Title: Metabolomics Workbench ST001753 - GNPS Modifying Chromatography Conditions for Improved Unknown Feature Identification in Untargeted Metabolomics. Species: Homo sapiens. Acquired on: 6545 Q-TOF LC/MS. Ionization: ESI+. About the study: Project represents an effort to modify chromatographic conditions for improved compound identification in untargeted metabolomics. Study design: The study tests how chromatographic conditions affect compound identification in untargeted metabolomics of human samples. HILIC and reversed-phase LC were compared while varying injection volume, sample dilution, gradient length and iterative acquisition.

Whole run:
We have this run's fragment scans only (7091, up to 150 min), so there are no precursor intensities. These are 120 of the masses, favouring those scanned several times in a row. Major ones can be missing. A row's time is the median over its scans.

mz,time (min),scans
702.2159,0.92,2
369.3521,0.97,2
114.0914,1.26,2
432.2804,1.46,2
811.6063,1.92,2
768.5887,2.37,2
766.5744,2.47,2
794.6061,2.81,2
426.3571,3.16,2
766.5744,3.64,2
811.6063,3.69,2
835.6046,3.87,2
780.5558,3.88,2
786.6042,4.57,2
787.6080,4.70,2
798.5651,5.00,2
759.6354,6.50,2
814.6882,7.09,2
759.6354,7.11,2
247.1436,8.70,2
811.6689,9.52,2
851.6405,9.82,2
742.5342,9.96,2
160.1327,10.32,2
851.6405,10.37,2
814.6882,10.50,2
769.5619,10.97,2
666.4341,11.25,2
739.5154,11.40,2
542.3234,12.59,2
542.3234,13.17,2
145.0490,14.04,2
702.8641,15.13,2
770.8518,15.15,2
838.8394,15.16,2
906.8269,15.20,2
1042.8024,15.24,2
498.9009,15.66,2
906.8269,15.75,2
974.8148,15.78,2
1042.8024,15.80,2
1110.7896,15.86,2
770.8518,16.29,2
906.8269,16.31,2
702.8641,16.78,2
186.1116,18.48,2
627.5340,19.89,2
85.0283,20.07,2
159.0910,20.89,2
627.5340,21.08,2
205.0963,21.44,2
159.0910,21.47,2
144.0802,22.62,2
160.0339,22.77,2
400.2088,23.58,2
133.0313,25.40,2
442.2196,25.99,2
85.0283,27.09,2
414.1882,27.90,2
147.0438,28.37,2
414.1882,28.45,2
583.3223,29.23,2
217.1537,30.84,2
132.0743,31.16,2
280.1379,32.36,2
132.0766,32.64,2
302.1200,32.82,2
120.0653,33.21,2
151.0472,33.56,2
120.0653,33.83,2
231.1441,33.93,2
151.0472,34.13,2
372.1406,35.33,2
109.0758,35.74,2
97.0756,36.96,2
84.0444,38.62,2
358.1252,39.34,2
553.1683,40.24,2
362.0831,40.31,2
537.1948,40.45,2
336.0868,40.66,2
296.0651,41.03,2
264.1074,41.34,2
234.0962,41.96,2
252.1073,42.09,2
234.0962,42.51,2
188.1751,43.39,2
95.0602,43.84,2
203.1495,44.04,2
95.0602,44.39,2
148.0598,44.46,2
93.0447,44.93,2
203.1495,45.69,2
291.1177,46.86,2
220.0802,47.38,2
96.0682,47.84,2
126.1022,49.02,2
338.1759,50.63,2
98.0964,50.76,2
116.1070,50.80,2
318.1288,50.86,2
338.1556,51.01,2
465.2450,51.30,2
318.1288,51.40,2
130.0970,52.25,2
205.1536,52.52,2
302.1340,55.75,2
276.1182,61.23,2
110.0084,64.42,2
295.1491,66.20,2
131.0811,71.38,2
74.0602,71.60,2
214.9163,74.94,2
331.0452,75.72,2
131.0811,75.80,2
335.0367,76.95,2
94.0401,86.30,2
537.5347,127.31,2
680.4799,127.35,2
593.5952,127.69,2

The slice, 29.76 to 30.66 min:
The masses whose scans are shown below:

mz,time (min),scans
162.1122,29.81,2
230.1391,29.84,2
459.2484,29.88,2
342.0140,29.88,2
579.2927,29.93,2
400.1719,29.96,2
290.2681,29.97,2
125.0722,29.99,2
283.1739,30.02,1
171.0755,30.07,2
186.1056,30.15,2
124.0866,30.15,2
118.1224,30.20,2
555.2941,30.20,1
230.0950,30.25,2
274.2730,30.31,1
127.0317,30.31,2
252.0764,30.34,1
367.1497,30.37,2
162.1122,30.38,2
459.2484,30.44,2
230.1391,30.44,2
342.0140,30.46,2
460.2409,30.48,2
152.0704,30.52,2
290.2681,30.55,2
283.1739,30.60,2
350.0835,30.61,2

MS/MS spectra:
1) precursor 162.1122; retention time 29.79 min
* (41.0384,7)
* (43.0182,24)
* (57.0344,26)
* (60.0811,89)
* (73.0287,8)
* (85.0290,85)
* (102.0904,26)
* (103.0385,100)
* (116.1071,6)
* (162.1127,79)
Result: Ion formula C7H16NO3+; adduct and structure open. Class: Organonitrogen compounds.
Peak formulas, by exact mass: 162.1127: C7H16NO3+ precursor; 116.1071: C6H14NO+ loss of CH2O2; 103.0385: C4H7O3+ loss of C3H9N; 102.0904: C5H12NO+ loss of C2H4O2; 85.0290: C4H5O2+; 73.0287: C3H5O2+ loss of C4H11NO; 60.0811: C3H10N+ loss of C4H6O3; 57.0344: C3H5O+ loss of C4H11NO2; 43.0182: C2H3O+ loss of C5H13NO2; 41.0384: C3H5+ loss of C4H11NO3

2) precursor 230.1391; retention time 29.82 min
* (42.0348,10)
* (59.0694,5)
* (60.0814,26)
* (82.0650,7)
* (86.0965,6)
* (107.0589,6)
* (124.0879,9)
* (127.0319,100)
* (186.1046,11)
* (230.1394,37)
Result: Tentative composition C12H16N5+. Some main peaks are unassigned, so the spectrum may be mixed.

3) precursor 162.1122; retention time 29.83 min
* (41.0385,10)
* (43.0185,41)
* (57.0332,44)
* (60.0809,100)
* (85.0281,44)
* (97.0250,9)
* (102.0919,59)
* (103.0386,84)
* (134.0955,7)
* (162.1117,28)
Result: Ion formula C7H16NO3+; adduct and structure open. Class: Organonitrogen compounds.
Peak formulas, by exact mass: 162.1117: C7H16NO3+ precursor; 103.0386: C4H7O3+ loss of C3H9N; 102.0919: C5H12NO+ loss of C2H4O2; 85.0281: C4H5O2+; 60.0809: C3H10N+ loss of C4H6O3; 57.0332: C3H5O+ loss of C4H11NO2; 43.0185: C2H3O+ loss of C5H13NO2; 41.0385: C3H5+ loss of C4H11NO3

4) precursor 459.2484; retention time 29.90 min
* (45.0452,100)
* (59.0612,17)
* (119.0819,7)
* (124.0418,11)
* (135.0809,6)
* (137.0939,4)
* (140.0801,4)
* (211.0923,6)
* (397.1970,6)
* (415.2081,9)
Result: Small ions: 135.0809 C9H11O+, 59.0612 C2H7N2+. No confident formula. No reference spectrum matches.

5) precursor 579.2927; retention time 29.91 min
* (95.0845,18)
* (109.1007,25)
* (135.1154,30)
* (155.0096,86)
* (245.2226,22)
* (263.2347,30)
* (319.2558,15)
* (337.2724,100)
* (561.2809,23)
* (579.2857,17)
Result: A weak lead: LPI 18:2, C27H49O12P, [M+H-H2O]+.
Peak formulas, by exact mass: 579.2857: C27H48O11P+ precursor; 561.2809: C27H46O10P+ loss of H2O; 337.2724: C21H37O3+; 263.2347: C18H31O+; 155.0096: C3H8O5P+; 109.1007: C8H13+; 95.0845: C7H11+

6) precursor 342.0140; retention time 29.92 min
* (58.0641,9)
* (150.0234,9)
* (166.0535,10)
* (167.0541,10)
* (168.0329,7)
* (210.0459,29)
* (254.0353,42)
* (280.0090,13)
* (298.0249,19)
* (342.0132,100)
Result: Losses from the precursor: CO2 to 298.0249. Small ions: 58.0641 C3H8N+. No confident formula. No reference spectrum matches.

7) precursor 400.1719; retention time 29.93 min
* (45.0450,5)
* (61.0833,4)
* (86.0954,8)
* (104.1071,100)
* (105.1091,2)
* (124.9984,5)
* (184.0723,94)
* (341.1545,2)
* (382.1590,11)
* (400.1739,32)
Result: A weak lead: LPC 7:1;O2, C15H30NO9P, [M+H]+.
Peak formulas, by exact mass: 400.1739: C15H31NO9P+ precursor; 184.0723: C5H15NO4P+; 104.1071: C5H14NO+; 86.0954: C5H12N+

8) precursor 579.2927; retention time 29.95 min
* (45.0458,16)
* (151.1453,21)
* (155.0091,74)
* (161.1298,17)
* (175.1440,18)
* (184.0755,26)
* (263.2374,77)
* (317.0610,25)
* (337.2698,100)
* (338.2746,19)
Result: Tentative composition C27H48O11P+. A better scan would help confirm this.

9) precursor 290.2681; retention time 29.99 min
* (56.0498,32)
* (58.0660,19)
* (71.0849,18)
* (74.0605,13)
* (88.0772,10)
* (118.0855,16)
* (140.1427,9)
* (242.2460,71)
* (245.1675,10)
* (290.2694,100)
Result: Ion C16H36NO3+, likely [M+H]+ of C16H35NO3; structure open. Class: Organonitrogen compounds.
Peak formulas, by exact mass: 290.2694: C16H36NO3+ precursor; 242.2460: C15H32NO+ loss of CH4O2; 140.1427: C9H18N+; 118.0855: C5H12NO2+ loss of C11H24O; 74.0605: C3H8NO+; 71.0849: C5H11+; 58.0660: C3H8N+; 56.0498: C3H6N+
Possible structures for C16H35NO3 [M+H]+ (probability): N,N-bis(2-hydroxyethyl)dodecan-1-amine oxide, CCCCCCCCCCCC[N+]([O-])(CCO)CCO 49%; other 51%

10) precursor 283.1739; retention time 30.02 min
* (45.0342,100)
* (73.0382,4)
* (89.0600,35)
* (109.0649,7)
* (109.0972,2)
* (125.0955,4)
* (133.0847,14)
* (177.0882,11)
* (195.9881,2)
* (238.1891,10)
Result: C12H26O7, seen as [M+H]+; assigned to Hexaethylene glycol, OCCOCCOCCOCCOCCOCCO. Class: Organooxygen compounds.
Peak formulas, by exact mass: 133.0847: C6H13O3+ (*CCOCCOCCO); 109.0649: C7H9O+; 89.0600: C4H9O2+ (*CCOCCO); 45.0342: C2H5O+
Possible structures for C12H26O7 [M+H]+ (probability): Hexaethylene glycol, OCCOCCOCCOCCOCCOCCO 95%; other 5%

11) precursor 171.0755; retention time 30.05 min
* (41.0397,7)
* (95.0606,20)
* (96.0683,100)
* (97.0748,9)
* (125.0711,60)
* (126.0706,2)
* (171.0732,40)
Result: Tentatively 1-methyl-5-imidazolelactic acid, Cn1cncc1CC(O)C(=O)O or a related isomer (C7H10N2O3, [M+H]+). Class: Azoles.
Peak formulas, by exact mass: 125.0711: C6H9N2O+ loss of CH2O2; 97.0748: C5H9N2+ loss of C2H2O3; 95.0606: C5H7N2+ loss of C2H4O3; 41.0397: C3H5+ loss of C4H6N2O3
Possible structures for C7H10N2O3 [M+H]+ (probability): 1-methyl-5-imidazolelactic acid, Cn1cncc1CC(O)C(=O)O 45%; 2-hydroxy-3-(1-methylimidazol-4-yl)propanoic acid, Cn1cnc(CC(O)C(=O)O)c1 7%; other 48%

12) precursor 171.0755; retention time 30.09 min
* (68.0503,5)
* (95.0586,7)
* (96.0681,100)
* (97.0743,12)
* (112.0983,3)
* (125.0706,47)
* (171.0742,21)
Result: Tentatively 1-methyl-5-imidazolelactic acid, Cn1cncc1CC(O)C(=O)O or a related isomer (C7H10N2O3, [M+H]+). Class: Azoles.
Peak formulas, by exact mass: 125.0706: C6H9N2O+ loss of CH2O2; 68.0503: C4H6N+ loss of C3H5NO3
Possible structures for C7H10N2O3 [M+H]+ (probability): 1-methyl-5-imidazolelactic acid, Cn1cncc1CC(O)C(=O)O 45%; 2-hydroxy-3-(1-methylimidazol-4-yl)propanoic acid, Cn1cnc(CC(O)C(=O)O)c1 7%; other 48%

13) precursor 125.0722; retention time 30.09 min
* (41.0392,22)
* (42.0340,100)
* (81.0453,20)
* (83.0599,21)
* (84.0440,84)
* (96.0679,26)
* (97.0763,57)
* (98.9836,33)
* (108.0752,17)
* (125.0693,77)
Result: Losses from the precursor: CO to 97.0763. Small ions: 97.0763 C5H9N2+, 84.0440 C4H6NO+, 83.0599 C4H7N2+, 81.0453 C4H5N2+, 42.0340 C2H4N+, 41.0392 C3H5+. No confident formula. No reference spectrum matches.

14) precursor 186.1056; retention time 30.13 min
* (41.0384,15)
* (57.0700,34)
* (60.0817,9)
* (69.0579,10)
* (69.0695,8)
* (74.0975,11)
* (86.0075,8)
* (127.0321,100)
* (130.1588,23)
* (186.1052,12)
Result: Tentative composition C8H16N3S+.
Peak formulas, by exact mass: 186.1052: C8H16N3S+ precursor; 127.0321: C5H7N2S+ loss of C3H9N; 74.0975: C4H12N+ loss of C4H4N2S; 69.0695: C5H9+ loss of C3H7N3S; 60.0817: C3H10N+ loss of C5H6N2S; 57.0700: C4H9+ loss of C4H7N3S; 41.0384: C3H5+ loss of C5H11N3S
Possible structures for C8H16N3S [M]+ (probability): C[N+](C)(C)CCc1c[nH]c(=S)[nH]1 19%; C[N+](C)(C)CCn1cc[nH]c1=S (in silico) 3%; other 78%

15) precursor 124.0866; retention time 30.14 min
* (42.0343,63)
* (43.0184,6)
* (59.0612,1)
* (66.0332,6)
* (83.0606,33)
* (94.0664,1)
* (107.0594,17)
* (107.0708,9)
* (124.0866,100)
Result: Ion formula C6H10N3+; adduct and structure open.
Peak formulas, by exact mass: 124.0866: C6H10N3+ precursor; 107.0594: C6H7N2+ loss of NH3; 83.0606: C4H7N2+ loss of C2H3N; 66.0332: C4H4N+ loss of C2H6N2; 42.0343: C2H4N+ loss of C4H6N2

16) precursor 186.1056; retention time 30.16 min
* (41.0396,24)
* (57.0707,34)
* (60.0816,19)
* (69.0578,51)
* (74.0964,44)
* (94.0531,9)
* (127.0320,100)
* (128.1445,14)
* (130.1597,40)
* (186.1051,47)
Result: Tentative composition C8H16N3S+.
Peak formulas, by exact mass: 186.1051: C8H16N3S+ precursor; 127.0320: C5H7N2S+ loss of C3H9N; 74.0964: C4H12N+ loss of C4H4N2S; 60.0816: C3H10N+ loss of C5H6N2S; 57.0707: C4H9+ loss of C4H7N3S; 41.0396: C3H5+ loss of C5H11N3S
Possible structures for C8H16N3S [M]+ (probability): C[N+](C)(C)CCc1c[nH]c(=S)[nH]1 19%; C[N+](C)(C)CCn1cc[nH]c1=S (in silico) 3%; other 78%

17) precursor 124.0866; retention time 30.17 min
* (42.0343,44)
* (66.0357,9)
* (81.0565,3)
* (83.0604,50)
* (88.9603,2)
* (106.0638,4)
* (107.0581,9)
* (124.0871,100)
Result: Ion formula C6H10N3+; adduct and structure open.
Peak formulas, by exact mass: 124.0871: C6H10N3+ precursor; 83.0604: C4H7N2+ loss of C2H3N; 42.0343: C2H4N+ loss of C4H6N2

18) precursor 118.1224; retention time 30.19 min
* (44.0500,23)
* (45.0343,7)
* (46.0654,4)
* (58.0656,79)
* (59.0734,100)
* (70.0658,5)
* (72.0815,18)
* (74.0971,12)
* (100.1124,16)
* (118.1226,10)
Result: [M+H]+ of C6H15NO, probably N,N-Diethylethanolamine, CCN(CC)CCO. Class: Organonitrogen compounds.
Peak formulas, by exact mass: 118.1226: C6H16NO+ precursor; 100.1124: C6H14N+ loss of H2O; 74.0971: C4H12N+ loss of C2H4O; 72.0815: C4H10N+ loss of C2H6O; 70.0658: C4H8N+; 58.0656: C3H8N+ loss of C3H8O; 45.0343: C2H5O+ loss of C4H11N; 44.0500: C2H6N+ loss of C4H10O
Possible structures for C6H15NO [M+H]+ (probability): N,N-Diethylethanolamine, CCN(CC)CCO 80%; other 20%

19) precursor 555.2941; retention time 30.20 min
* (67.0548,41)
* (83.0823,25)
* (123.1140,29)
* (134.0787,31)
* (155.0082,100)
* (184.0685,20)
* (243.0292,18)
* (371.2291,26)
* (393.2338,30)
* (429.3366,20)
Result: Small ions: 67.0548 C5H7+. No confident formula. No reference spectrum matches.

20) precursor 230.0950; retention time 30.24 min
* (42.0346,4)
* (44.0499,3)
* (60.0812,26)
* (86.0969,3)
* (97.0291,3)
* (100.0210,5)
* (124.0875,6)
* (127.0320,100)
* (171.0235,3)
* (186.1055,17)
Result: Level 2: Ergothioneine | C9H16N3O2S | [M]+ | C[N+](C)(C)C(Cc1c[nH]c(=S)[nH]1)C(=O)O. (Organic acids and derivatives / Carboxylic acids and derivatives).
Peak formulas, by exact mass: 186.1055: C8H16N3S+ loss of CO2; 171.0235: C6H7N2O2S+ (*C(Cc1c[nH]c(=S)[nH]1)C(=O)O); 127.0320: C5H7N2S+ loss of C4H9NO2; 100.0210: C4H6NS+ loss of C5H10N2O2; 60.0812: C3H10N+ protonated trimethylamine

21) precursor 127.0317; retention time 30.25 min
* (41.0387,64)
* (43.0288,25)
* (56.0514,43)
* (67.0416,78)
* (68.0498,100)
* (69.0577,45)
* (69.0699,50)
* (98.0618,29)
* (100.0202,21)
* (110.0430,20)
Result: Tentative composition C5H7N2S+. May be an in-source fragment.
Peak formulas, by exact mass: 100.0202: C4H6NS+ loss of HCN; 68.0498: C4H6N+ loss of CHNS; 41.0387: C3H5+ loss of C2H2N2S

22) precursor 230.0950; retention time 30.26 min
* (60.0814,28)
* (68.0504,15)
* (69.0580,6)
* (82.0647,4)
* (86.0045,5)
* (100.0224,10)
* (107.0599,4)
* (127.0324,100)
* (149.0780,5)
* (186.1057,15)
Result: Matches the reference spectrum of Ergothioneine. Formula C9H16N3O2S, ion [M]+, structure C[N+](C)(C)C(Cc1c[nH]c(=S)[nH]1)C(=O)O.
Peak formulas, by exact mass: 186.1057: C8H16N3S+ loss of CO2; 127.0324: C5H7N2S+ loss of C4H9NO2; 100.0224: C4H6NS+ loss of C5H10N2O2; 68.0504: C4H6N+ loss of C5H10N2O2S; 60.0814: C3H10N+ protonated trimethylamine

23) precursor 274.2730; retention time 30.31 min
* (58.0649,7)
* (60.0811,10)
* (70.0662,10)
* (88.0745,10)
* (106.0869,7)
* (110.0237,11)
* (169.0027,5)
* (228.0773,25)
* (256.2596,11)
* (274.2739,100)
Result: Ion formula C16H36NO2+; adduct and structure open.

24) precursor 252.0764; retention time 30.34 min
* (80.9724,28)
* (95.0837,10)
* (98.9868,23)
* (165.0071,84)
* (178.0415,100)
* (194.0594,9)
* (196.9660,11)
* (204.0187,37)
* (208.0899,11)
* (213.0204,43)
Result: Tentative composition C9H15N3NaO2S+. Another ion of the same compound would help confirm this.

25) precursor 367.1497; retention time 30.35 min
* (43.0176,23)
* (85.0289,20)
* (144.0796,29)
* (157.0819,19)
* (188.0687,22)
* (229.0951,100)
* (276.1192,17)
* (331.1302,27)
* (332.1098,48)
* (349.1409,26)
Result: Tentatively Tryptophan 2-C-mannoside, NC(Cc1c(C2OC(CO)C(O)C(O)C2O)[nH]c2ccccc12)C(=O)O or a related isomer (C17H22N2O7, [M+H]+).
Peak formulas, by exact mass: 349.1409: C17H21N2O6+ loss of H2O; 331.1302: C17H19N2O5+ loss of 2 H2O; 229.0951: C10H15NO5+•; 144.0796: C10H10N+; 85.0289: C4H5O2+; 43.0176: C2H3O+
Possible structures for C17H22N2O7 [M+H]+ (probability): Tryptophan 2-C-mannoside, NC(Cc1c(C2OC(CO)C(O)C(O)C2O)[nH]c2ccccc12)C(=O)O 43%; Cc1cc(C)c2c(CC(=O)NC3C(O)OC(CO)C(O)C3O)noc2c1 3%; other 54%

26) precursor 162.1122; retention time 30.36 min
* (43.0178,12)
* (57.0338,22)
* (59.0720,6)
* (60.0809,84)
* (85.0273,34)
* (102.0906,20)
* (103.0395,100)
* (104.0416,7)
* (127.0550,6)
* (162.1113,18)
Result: Ion formula C7H16NO3+; adduct and structure open. Class: Organonitrogen compounds.
Peak formulas, by exact mass: 162.1113: C7H16NO3+ precursor; 103.0395: C4H7O3+ loss of C3H9N; 102.0906: C5H12NO+ loss of C2H4O2; 85.0273: C4H5O2+; 60.0809: C3H10N+ loss of C4H6O3; 57.0338: C3H5O+ loss of C4H11NO2; 43.0178: C2H3O+ loss of C5H13NO2

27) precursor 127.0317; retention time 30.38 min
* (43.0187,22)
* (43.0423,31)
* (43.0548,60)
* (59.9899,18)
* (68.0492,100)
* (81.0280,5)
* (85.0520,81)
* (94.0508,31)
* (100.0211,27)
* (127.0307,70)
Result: Losses from the precursor: HCN to 100.0211. Small ions: 68.0492 C4H6N+. No confident formula. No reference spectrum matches.

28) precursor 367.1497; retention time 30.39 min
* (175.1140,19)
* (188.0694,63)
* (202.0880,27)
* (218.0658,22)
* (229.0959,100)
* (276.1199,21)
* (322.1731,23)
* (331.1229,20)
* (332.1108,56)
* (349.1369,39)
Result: Tentative composition C17H23N2O7+.
Peak formulas, by exact mass: 349.1369: C17H21N2O6+ loss of H2O; 332.1108: C17H18NO6+ loss of H2O + NH3; 229.0959: C13H13N2O2+ loss of C4H10O5; 218.0658: C8H12NO6+ loss of C9H11NO; 188.0694: C11H10NO2+ loss of C6H13NO5
Possible structures for C17H22N2O7 [M+H]+ (probability): Tryptophan 2-C-mannoside, NC(Cc1c(C2OC(CO)C(O)C(O)C2O)[nH]c2ccccc12)C(=O)O 7%; Cc1cc(C)c2c(CC(=O)NC3C(O)OC(CO)C(O)C3O)noc2c1 6%; O=C(O)C(Cc1c[nH]c2ccccc12)NCC(=O)C(O)C(O)C(O)CO 5%; Cc1cc2onc(CC(=O)NC3C(O)OC(CO)C(O)C3O)c2cc1C 5%; Cc1cc(C)c2onc(CC(=O)NC3C(O)OC(CO)C(O)C3O)c2c1 3%; other 74%

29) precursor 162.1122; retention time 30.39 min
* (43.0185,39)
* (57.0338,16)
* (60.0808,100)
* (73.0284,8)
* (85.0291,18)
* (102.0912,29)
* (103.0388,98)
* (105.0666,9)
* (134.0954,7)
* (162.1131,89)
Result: Ion formula C7H16NO3+; adduct and structure open. Class: Organonitrogen compounds.
Peak formulas, by exact mass: 162.1131: C7H16NO3+ precursor; 103.0388: C4H7O3+ loss of C3H9N; 102.0912: C5H12NO+ loss of C2H4O2; 85.0291: C4H5O2+; 73.0284: C3H5O2+ loss of C4H11NO; 60.0808: C3H10N+ loss of C4H6O3; 57.0338: C3H5O+ loss of C4H11NO2; 43.0185: C2H3O+ loss of C5H13NO2

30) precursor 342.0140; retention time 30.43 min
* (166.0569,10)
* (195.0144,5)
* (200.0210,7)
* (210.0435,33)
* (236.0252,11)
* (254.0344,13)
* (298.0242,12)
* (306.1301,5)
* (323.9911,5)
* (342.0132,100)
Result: Losses from the precursor: CO2 to 298.0242. No confident formula. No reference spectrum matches.

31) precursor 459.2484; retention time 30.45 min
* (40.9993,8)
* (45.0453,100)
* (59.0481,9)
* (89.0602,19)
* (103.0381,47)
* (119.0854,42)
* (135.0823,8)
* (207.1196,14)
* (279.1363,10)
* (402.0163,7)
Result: Small ions: 119.0854 C9H11+, 103.0381 C4H7O3+, 89.0602 C4H9O2+, 59.0481 C3H7O+. No confident formula. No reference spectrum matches.

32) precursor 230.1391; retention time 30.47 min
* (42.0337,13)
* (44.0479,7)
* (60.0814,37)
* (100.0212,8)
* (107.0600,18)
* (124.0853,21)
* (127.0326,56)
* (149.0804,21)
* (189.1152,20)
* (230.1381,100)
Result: Tentative composition C12H16N5+.

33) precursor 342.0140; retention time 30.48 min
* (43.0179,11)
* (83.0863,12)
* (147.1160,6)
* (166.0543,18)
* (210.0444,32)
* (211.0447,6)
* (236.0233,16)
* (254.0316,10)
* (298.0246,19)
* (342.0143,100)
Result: Losses from the precursor: CO2 to 298.0246. Small ions: 83.0863 C6H11+, 43.0179 C2H3O+. No confident formula. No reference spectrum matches.

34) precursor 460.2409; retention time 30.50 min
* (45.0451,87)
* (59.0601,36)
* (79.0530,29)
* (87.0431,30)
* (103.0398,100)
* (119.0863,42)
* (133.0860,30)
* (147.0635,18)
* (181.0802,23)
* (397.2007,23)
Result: Small ions: 119.0863 C9H11+, 87.0431 C4H7O2+, 59.0601 C2H7N2+. No confident formula. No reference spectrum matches.

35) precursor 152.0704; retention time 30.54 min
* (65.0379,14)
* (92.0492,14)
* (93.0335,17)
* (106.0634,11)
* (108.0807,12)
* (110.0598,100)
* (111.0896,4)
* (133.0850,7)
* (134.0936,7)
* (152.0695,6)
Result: Formula C8H9NO2, ion [M+H]+. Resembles Acetaminophen (CC(=O)Nc1ccc(O)cc1) but not peak for peak; possibly an isomer. The spectrum does not separate it from 2-Acetamidophenol (CC(=O)Nc1ccccc1O). Belongs to Phenols.
Peak formulas, by exact mass: 152.0695: C8H10NO2+ precursor; 110.0598: C6H8NO+ loss of C2H2O; 93.0335: C6H5O+ loss of C2H5NO; 92.0492: C6H6N+ loss of C2H4O2; 65.0379: C5H5+ loss of C3H5NO2

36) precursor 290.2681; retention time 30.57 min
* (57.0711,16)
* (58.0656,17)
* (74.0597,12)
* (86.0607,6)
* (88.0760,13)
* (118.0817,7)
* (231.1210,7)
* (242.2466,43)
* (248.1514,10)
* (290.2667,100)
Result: Tentatively N,N-bis(2-hydroxyethyl)dodecan-1-amine oxide, CCCCCCCCCCCC[N+]([O-])(CCO)CCO or a related isomer (C16H35NO3, [M+H]+).
Peak formulas, by exact mass: 290.2667: C16H36NO3+ precursor; 242.2466: C15H32NO+ loss of CH4O2; 88.0760: C4H10NO+; 86.0607: C4H8NO+; 74.0597: C3H8NO+; 58.0656: C3H8N+; 57.0711: C4H9+

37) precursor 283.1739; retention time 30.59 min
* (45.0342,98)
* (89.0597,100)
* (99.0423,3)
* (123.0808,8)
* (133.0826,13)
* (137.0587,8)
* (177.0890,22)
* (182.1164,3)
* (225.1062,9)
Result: C12H26O7, seen as [M+H]+; assigned to Hexaethylene glycol, OCCOCCOCCOCCOCCOCCO. Class: Organooxygen compounds.
Peak formulas, by exact mass: 137.0587: C8H9O2+; 123.0808: C8H11O+; 89.0597: C4H9O2+ (*CCOCCO); 45.0342: C2H5O+
Possible structures for C12H26O7 [M+H]+ (probability): Hexaethylene glycol, OCCOCCOCCOCCOCCOCCO 95%; other 5%

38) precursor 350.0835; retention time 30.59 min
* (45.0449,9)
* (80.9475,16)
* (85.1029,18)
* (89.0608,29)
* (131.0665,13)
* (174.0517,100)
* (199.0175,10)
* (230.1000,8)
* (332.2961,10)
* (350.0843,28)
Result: Ion C14H17NNaO8+, likely [M+Na]+ of C14H17NO8; structure open. Class: Organooxygen compounds.
Peak formulas, by exact mass: 350.0843: C14H17NNaO8+ precursor; 174.0517: C8H9NNaO2+ loss of C6H8O6; 89.0608: C4H9O2+
Possible structures for C14H17NO8 [M+Na]+ (probability): Acetaminophen glucuronide, CC(=O)Nc1ccc(OC2OC(C(=O)O)C(O)C(O)C2O)cc1 39%; other 61%

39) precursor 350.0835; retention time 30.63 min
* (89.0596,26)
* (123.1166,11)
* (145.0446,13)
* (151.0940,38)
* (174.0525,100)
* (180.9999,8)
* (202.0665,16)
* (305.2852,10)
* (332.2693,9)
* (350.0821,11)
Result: Tentatively Acetaminophen glucuronide, CC(=O)Nc1ccc(OC2OC(C(=O)O)C(O)C(O)C2O)cc1 or a related isomer (C14H17NO8, [M+Na]+).
Peak formulas, by exact mass: 350.0821: C14H17NNaO8+ precursor; 174.0525: C8H9NNaO2+ loss of C6H8O6; 123.1166: C9H15+; 89.0596: C4H9O2+
Possible structures for C14H17NO8 [M+Na]+ (probability): Acetaminophen glucuronide, CC(=O)Nc1ccc(OC2OC(C(=O)O)C(O)C(O)C2O)cc1 39%; other 61%

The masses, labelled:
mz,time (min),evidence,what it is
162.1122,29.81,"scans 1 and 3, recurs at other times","C7H16NO3+ (perhaps background, or a peak's tail)"
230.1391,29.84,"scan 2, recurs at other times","tentatively C12H16N5+ (the spectrum may be mixed) (perhaps background, or a peak's tail)"
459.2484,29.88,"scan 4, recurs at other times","unknown (perhaps background, or a peak's tail)"
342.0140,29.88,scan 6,unknown
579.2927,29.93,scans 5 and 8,"tentatively LPI 18:2, C27H49O12P [M+H-H2O]+"
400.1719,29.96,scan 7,"tentatively LPC 7:1;O2, C15H30NO9P [M+H]+"
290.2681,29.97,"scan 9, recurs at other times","probably C16H35NO3 [M+H]+ (perhaps background, or a peak's tail)"
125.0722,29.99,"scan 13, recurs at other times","unknown (perhaps background, or a peak's tail)"
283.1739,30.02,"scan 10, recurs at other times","Hexaethylene glycol, C12H26O7 [M+H]+, usually a lab contaminant (perhaps background, or a peak's tail)"
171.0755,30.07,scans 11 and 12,"tentatively 1-methyl-5-imidazolelactic acid or an isomer, C7H10N2O3 [M+H]+"
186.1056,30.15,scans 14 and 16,tentatively C8H16N3S+
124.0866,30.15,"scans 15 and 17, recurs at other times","C6H10N3+ (perhaps background, or a peak's tail)"
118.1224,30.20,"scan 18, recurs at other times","likely N,N-Diethylethanolamine, C6H15NO [M+H]+, usually a lab contaminant (perhaps background, or a peak's tail)"
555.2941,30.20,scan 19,unknown
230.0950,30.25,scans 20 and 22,"putatively Ergothioneine, C9H16N3O2S [M]+"
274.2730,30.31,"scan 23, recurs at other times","probably C16H36NO2+ (perhaps background, or a peak's tail)"
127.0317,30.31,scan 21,tentatively C5H7N2S+
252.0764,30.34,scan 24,tentatively C9H15N3NaO2S+
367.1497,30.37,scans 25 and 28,"tentatively Tryptophan 2-C-mannoside or an isomer, C17H22N2O7 [M+H]+"
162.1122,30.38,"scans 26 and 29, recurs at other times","C7H16NO3+ (perhaps background, or a peak's tail)"
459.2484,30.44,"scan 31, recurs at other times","unknown (perhaps background, or a peak's tail)"
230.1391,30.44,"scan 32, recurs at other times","tentatively C12H16N5+ (perhaps background, or a peak's tail)"
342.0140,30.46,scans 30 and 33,unknown
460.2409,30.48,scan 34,unknown
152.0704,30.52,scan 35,"tentatively Acetaminophen or an isomer, C8H9NO2 [M+H]+"
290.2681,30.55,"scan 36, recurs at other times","tentatively N,N-bis(2-hydroxyethyl)dodecan-1-amine oxide or an isomer, C16H35NO3 [M+H]+, usually a lab contaminant (perhaps background, or a peak's tail)"
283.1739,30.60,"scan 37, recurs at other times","Hexaethylene glycol, C12H26O7 [M+H]+, usually a lab contaminant (perhaps background, or a peak's tail)"
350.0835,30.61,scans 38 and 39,"tentatively Acetaminophen glucuronide or an isomer, C14H17NO8 [M+Na]+"